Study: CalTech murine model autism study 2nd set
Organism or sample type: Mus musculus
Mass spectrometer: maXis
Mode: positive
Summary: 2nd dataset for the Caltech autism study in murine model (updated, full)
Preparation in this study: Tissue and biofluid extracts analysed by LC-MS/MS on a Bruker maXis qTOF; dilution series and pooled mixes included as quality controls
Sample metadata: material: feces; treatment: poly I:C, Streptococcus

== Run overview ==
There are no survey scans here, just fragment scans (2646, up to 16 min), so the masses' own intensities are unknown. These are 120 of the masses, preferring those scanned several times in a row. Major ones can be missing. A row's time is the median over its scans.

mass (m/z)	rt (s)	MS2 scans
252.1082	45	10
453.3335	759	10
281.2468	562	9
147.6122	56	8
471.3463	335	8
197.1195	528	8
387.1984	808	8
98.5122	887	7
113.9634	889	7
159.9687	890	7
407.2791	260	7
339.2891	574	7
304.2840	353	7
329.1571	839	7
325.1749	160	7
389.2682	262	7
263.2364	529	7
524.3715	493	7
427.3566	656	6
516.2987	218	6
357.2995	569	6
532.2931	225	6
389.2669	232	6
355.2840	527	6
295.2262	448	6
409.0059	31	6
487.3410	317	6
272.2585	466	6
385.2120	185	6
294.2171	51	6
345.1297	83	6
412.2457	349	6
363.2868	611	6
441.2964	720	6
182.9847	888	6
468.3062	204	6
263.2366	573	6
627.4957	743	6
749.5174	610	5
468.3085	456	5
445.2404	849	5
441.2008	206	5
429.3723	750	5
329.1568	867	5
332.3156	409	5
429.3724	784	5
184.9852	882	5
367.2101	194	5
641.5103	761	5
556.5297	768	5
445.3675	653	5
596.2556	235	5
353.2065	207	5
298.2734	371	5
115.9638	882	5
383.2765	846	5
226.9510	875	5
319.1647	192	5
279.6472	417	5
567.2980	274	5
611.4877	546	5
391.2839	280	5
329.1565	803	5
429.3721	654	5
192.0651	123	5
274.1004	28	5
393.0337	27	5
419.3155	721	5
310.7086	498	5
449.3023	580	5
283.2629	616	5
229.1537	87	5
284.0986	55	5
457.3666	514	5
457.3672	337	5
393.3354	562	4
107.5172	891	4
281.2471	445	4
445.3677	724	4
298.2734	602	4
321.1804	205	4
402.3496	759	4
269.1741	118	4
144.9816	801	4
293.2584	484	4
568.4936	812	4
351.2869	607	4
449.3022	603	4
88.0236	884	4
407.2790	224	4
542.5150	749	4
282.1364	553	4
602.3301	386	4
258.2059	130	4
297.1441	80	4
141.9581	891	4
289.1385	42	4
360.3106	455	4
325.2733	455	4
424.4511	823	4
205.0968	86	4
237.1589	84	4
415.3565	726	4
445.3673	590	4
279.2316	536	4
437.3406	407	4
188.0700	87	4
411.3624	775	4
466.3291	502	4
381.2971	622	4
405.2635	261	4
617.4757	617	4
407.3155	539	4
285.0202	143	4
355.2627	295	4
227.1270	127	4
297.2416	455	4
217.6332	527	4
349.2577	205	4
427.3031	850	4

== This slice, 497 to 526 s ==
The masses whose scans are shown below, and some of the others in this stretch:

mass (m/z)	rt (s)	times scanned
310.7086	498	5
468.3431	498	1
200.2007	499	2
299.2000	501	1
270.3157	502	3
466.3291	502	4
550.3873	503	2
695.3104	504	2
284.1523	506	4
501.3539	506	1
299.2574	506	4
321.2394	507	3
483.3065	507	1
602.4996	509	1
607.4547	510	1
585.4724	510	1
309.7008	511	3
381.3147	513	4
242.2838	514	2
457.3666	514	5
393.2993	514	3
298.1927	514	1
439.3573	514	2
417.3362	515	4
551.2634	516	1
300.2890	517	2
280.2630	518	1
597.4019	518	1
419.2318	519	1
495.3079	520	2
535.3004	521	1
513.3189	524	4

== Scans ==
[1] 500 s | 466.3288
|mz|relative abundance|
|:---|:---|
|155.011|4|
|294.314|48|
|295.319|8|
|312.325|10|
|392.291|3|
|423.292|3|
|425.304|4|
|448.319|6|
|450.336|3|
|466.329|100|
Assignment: Likely formula C23H48NO6P ([M+H]+, ion C23H49NO6P+). Likely class: Glycerophospholipids.
Peak assignments:
466.329 = C23H49NO6P+ (precursor)
448.319 = C23H47NO5P+ loss of H2O
392.291 = C20H43NO4P+ loss of C3H6O2
312.325 = C20H42NO+
294.314 = C20H40N+
155.011 = C3H8O5P+
Chance of each structure for C23H48NO6P [M+H]+:
CCCCCCCCC=CCCCCCCCCNCCOP(=O)(O)OCC(O)CO (in silico): 9%
none of these: 91%

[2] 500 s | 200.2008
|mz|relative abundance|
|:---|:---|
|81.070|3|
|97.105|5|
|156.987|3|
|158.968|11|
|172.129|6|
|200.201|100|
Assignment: Best ion formula, uncertain: C12H26NO+.

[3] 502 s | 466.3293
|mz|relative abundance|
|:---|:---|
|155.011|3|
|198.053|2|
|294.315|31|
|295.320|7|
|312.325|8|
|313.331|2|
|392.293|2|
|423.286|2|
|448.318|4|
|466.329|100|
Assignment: Likely formula C23H48NO6P ([M+H]+, ion C23H49NO6P+).
Peak assignments:
466.329 = C23H49NO6P+ (precursor)
448.318 = C23H47NO5P+ loss of H2O
423.286 = C21H44O6P+ loss of C2H5N
392.293 = C20H43NO4P+ loss of C3H6O2
312.325 = C20H42NO+
294.315 = C20H40N+
198.053 = C5H13NO5P+
155.011 = C3H8O5P+
Chance of each structure for C23H48NO6P [M+H]+:
CCCCCCCCC=CCCCCCCCCNCCOP(=O)(O)OCC(O)CO (in silico): 9%
none of these: 91%

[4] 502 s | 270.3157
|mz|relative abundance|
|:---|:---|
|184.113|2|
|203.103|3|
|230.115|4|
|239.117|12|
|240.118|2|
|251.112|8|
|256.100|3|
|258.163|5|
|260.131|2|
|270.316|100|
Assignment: Best ion formula, uncertain: C18H40N+. A better scan would help confirm this.

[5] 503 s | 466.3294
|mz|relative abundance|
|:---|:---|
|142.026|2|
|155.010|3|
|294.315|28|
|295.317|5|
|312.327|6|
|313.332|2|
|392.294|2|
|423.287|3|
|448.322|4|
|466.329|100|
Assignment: Likely formula C23H48NO6P ([M+H]+, ion C23H49NO6P+). Likely class: Glycerophospholipids.
Peak assignments:
466.329 = C23H49NO6P+ (precursor)
423.287 = C21H44O6P+ loss of C2H5N
312.327 = C20H42NO+
294.315 = C20H40N+
155.010 = C3H8O5P+
142.026 = C2H9NO4P+
Chance of each structure for C23H48NO6P [M+H]+:
CCCCCCCCC=CCCCCCCCCNCCOP(=O)(O)OCC(O)CO (in silico): 9%
none of these: 91%

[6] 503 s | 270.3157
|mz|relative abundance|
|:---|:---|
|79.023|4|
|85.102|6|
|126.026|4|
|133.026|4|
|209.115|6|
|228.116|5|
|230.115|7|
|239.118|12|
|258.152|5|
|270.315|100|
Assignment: Best ion formula, uncertain: C18H40N+.

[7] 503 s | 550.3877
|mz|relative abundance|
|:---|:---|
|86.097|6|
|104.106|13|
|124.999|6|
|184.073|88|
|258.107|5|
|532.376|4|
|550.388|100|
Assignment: [M+H]+ of LPC 20:1, C28H56NO7P (rule-based lipid annotation).
Peak assignments:
550.388 = C28H57NO7P+ (precursor)
532.376 = C28H55NO6P+ loss of H2O
184.073 = C5H15NO4P+
124.999 = C2H6O4P+
104.106 = C5H14NO+
86.097 = C5H12N+

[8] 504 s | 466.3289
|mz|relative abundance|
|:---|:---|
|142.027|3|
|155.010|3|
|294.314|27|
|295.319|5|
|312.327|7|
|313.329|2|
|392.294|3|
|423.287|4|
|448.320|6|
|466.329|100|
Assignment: Likely formula C23H48NO6P ([M+H]+, ion C23H49NO6P+). Likely class: Glycerophospholipids.
Peak assignments:
466.329 = C23H49NO6P+ (precursor)
448.320 = C23H47NO5P+ loss of H2O
423.287 = C21H44O6P+ loss of C2H5N
312.327 = C20H42NO+
294.314 = C20H40N+
155.010 = C3H8O5P+
142.027 = C2H9NO4P+
Chance of each structure for C23H48NO6P [M+H]+:
CCCCCCCCC=CCCCCCCCCNCCOP(=O)(O)OCC(O)CO (in silico): 9%
none of these: 91%

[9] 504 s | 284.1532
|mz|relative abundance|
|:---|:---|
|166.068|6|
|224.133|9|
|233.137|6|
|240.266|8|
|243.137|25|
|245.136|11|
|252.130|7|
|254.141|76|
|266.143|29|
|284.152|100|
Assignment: Precursor loses H2O to 266.143, C2H4O2 to 224.133.

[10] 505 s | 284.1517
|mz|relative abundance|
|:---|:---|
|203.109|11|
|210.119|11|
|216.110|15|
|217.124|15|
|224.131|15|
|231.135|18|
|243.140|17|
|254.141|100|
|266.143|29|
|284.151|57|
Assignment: Formula candidates: C14H23ClN3O+ 0.24. Precursor loses CH2O to 254.141, C2H4O2 to 224.131.

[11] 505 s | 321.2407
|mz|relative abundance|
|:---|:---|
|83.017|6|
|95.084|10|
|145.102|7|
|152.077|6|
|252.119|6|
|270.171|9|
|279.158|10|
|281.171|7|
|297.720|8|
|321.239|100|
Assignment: Composition C18H34NaO3+; not identified further. This ion alone may not settle the call.

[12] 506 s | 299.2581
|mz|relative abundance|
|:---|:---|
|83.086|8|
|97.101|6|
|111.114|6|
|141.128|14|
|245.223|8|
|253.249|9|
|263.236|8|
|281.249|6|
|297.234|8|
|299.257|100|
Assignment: Composition C18H35O3+; not identified further.

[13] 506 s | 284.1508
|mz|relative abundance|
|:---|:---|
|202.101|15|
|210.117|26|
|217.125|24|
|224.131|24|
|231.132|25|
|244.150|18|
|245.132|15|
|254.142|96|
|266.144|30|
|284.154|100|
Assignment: Precursor loses C2H4O2 to 224.131.

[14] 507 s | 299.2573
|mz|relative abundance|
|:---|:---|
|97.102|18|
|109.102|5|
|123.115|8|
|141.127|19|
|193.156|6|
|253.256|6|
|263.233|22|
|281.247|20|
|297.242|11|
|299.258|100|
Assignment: Composition C18H35O3+; not identified further.

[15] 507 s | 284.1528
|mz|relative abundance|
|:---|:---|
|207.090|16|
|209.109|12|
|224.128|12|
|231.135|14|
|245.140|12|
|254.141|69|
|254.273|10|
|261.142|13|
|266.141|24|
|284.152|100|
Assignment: Formula candidates: C14H23ClN3O+ 0.41. Precursor loses H2O to 266.141.

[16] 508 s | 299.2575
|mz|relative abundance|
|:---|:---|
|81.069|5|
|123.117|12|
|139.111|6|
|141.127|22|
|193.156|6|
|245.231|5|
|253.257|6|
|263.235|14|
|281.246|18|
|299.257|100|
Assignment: Composition C18H35O3+; not identified further.
Peak assignments:
299.257 = C18H35O3+ (precursor)
281.246 = C18H33O2+ loss of H2O
141.127 = C9H17O+
139.111 = C9H15O+
123.117 = C9H15+
81.069 = C6H9+

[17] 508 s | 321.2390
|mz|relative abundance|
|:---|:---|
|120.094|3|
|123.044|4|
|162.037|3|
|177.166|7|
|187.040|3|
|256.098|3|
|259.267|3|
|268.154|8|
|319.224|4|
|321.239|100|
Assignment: Composition C18H34NaO3+; not identified further. This ion alone may not settle the call.

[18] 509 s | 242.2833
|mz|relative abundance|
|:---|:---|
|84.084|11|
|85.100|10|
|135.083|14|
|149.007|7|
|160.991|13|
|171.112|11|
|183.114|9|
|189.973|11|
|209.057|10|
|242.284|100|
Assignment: Best ion formula, uncertain: C16H36N+.

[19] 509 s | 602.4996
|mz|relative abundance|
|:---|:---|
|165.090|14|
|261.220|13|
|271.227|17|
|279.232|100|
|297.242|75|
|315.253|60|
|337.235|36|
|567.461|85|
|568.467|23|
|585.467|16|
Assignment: Likely formula C34H64O7 ([M+NH4]+, ion C34H68NO7+).
Peak assignments:
567.461 = C34H63O6+ loss of H2O + NH3
315.253 = C18H35O4+
297.242 = C18H33O3+
279.232 = C18H31O2+
271.227 = C16H31O3+
261.220 = C18H29O+
165.090 = C10H13O2+

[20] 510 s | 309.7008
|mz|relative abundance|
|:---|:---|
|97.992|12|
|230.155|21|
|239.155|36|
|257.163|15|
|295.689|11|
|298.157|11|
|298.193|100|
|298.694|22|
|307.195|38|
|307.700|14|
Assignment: No annotation.

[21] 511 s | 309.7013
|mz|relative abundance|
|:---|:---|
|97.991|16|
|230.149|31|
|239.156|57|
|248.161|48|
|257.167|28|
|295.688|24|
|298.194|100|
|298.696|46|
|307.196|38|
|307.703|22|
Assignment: No confident match or formula.

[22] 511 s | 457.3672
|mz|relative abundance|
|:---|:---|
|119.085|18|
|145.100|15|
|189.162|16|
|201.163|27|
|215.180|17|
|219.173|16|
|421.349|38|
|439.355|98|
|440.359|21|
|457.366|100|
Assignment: Likely formula C30H48O3 ([M+H]+, ion C30H49O3+). A better scan would help confirm this.
Peak assignments:
457.366 = C30H49O3+ (precursor)
439.355 = C30H47O2+ loss of H2O
215.180 = C16H23+
201.163 = C15H21+
145.100 = C11H13+
119.085 = C9H11+

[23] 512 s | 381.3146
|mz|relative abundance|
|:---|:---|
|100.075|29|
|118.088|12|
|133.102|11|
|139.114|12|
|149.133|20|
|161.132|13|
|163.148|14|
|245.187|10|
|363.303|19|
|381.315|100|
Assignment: Best ion formula, uncertain: C27H41O+.

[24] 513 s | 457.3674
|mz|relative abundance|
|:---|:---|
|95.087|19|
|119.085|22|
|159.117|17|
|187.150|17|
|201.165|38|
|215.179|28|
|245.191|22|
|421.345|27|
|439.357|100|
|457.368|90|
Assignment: Likely formula C30H48O3 ([M+H]+, ion C30H49O3+).
Peak assignments:
457.368 = C30H49O3+ (precursor)
439.357 = C30H47O2+ loss of H2O
421.345 = C30H45O+ loss of 2 H2O
245.191 = C17H25O+
215.179 = C16H23+
159.117 = C12H15+
119.085 = C9H11+

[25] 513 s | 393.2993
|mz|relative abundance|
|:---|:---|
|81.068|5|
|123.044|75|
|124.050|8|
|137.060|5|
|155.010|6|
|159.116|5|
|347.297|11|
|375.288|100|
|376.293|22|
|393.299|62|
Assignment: Likely formula C24H40O4 ([M+H]+, ion C24H41O4+).
Peak assignments:
393.299 = C24H41O4+ (precursor)
375.288 = C24H39O3+ loss of H2O
159.116 = C12H15+
137.060 = C8H9O2+
123.044 = C7H7O2+

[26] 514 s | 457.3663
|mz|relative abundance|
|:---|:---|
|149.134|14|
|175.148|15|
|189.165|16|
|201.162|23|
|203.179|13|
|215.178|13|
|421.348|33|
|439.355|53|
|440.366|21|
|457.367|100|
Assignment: Likely formula C30H48O3 ([M+H]+, ion C30H49O3+).
Peak assignments:
457.367 = C30H49O3+ (precursor)
440.366 = C30H48O2+•
439.355 = C30H47O2+ loss of H2O
421.348 = C30H45O+ loss of 2 H2O
203.179 = C15H23+
175.148 = C13H19+

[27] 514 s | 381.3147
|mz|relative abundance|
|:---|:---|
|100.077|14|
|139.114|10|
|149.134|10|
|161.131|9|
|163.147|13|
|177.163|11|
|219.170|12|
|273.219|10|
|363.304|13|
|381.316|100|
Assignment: Best ion formula, uncertain: C27H41O+.

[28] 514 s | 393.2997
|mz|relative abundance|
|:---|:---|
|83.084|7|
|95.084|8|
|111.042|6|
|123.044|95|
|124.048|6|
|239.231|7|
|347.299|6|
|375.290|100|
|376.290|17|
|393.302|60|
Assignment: Precursor loses H2O to 375.290. Fragments with one fitting formula: 123.044 C7H7O2+.

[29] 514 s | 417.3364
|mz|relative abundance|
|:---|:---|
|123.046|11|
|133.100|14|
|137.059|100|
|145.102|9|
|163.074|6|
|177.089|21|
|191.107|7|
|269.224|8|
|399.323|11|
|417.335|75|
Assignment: Composition C27H45O3+; not identified further.
Peak assignments:
417.335 = C27H45O3+ (precursor)
191.107 = C12H15O2+
145.102 = C11H13+
137.059 = C8H9O2+
133.100 = C10H13+
Chance of each structure for C27H46O4 [M+H-H2O]+:
[16]-Gingerol, CCCCCCCCCCCCCCCC(O)CC(=O)CCc1ccc(O)c(OC)c1: 20%
none of these: 80%

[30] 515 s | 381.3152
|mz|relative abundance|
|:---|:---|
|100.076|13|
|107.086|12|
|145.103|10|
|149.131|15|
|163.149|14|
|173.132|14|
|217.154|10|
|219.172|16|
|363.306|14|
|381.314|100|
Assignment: Best ion formula, uncertain: C27H41O+. A better scan would help confirm this.

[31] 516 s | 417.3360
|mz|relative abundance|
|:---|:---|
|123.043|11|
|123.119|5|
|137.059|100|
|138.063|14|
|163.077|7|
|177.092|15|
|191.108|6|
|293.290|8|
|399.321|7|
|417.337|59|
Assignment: Likely formula C27H44O3 ([M+H]+, ion C27H45O3+).
Peak assignments:
417.337 = C27H45O3+ (precursor)
137.059 = C8H9O2+

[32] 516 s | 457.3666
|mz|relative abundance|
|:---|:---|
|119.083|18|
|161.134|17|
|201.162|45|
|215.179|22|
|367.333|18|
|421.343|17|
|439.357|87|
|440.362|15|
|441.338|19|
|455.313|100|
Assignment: Composition C30H49O3+; not identified further.

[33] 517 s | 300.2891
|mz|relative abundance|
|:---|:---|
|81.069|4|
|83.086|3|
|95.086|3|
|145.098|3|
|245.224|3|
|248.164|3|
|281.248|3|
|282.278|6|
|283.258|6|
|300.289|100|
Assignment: Composition C18H38NO2+; not identified further.

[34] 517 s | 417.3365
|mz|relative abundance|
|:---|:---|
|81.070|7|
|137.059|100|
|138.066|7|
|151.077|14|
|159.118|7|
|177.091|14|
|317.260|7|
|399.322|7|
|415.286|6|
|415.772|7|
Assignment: Fragments with one fitting formula: 138.066 C6H8N3O+, 81.070 C6H9+.

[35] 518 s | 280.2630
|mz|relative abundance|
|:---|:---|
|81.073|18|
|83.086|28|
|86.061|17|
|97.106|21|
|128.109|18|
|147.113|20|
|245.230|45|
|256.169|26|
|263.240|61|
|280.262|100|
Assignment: Composition C18H34NO+; not identified further.

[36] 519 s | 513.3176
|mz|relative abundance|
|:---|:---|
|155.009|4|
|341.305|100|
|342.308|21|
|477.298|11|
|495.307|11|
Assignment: Likely the lipid LPG 18:0 (C24H49O9P, [M+H]+).
Peak assignments:
495.307 = C24H48O8P+ loss of H2O
477.298 = C24H46O7P+ loss of 2 H2O
341.305 = C21H41O3+
155.009 = C3H8O5P+

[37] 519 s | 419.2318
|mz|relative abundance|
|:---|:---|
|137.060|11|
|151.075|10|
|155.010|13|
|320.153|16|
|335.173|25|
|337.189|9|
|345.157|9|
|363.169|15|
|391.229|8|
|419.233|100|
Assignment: Precursor loses C4H8 to 363.169. Fragments with one fitting formula: 137.060 C8H9O2+.

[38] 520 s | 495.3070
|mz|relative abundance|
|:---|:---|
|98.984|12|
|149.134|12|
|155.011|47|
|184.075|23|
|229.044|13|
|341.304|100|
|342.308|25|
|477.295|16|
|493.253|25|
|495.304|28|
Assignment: Elutes with scan 36, and together they fit one molecule, C24H49O9P, as [M+H]+ there and [M+H-H2O]+ here. The ion is then C24H48O8P+.
Peak assignments:
495.304 = C24H48O8P+ (precursor)
341.304 = C21H41O3+
155.011 = C3H8O5P+
98.984 = H4O4P+

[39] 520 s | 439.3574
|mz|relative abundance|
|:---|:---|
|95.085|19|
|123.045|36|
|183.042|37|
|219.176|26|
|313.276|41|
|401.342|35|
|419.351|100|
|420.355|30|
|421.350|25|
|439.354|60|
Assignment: Composition C30H47O2+; not identified further. A better scan would help confirm this. Some main peaks are unassigned, so the spectrum may be mixed.

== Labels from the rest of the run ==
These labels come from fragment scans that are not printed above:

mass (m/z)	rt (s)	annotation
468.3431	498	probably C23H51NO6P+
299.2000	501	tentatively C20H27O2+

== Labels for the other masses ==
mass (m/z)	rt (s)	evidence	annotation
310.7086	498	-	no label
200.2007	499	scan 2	tentatively C12H26NO+
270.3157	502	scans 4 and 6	tentatively C18H40N+
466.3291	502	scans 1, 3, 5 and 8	probably C23H48NO6P [M+H]+
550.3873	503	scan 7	LPC 20:1, C28H56NO7P [M+H]+
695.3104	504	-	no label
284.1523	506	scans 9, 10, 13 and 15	no label
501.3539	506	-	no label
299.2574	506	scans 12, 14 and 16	probably C18H35O3+
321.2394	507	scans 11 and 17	probably C18H34NaO3+
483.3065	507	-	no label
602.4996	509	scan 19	probably C34H64O7 [M+NH4]+
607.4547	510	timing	probably [M+Na]+ of the molecule that gives 602.4996 (C34H64O7)
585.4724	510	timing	probably [M+H]+ of the molecule that gives 602.4996 (C34H64O7)
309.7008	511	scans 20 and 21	no label
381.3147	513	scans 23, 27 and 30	tentatively C27H41O+
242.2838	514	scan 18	tentatively C16H36N+
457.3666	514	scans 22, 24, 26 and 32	probably C30H48O3 [M+H]+
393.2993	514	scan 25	probably C24H40O4 [M+H]+
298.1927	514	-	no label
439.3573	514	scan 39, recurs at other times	probably C30H47O2+ (the spectrum may be mixed) (perhaps background, or a peak's tail)
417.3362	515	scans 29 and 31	probably C27H44O3 [M+H]+
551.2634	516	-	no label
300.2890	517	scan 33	probably C18H38NO2+
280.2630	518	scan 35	probably C18H34NO+
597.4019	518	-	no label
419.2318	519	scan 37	no label
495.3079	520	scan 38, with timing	probably [M+H-H2O]+ of the molecule that gives 513.3189 (likely LPG 18:0)
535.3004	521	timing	probably [M+Na]+ of the molecule that gives 513.3189 (likely LPG 18:0)
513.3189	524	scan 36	likely LPG 18:0, C24H49O9P [M+H]+

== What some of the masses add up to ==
- At 509 s, 3 masses probably come from one molecule, C34H64O7: 602.4996 [M+NH4]+, 585.4724 [M+H]+ and 607.4547 [M+Na]+.
- At 524 s, 3 masses probably come from one molecule, likely LPG 18:0 (C24H49O9P): 513.3189 [M+H]+, 535.3004 [M+Na]+ and 495.3079 [M+H-H2O]+.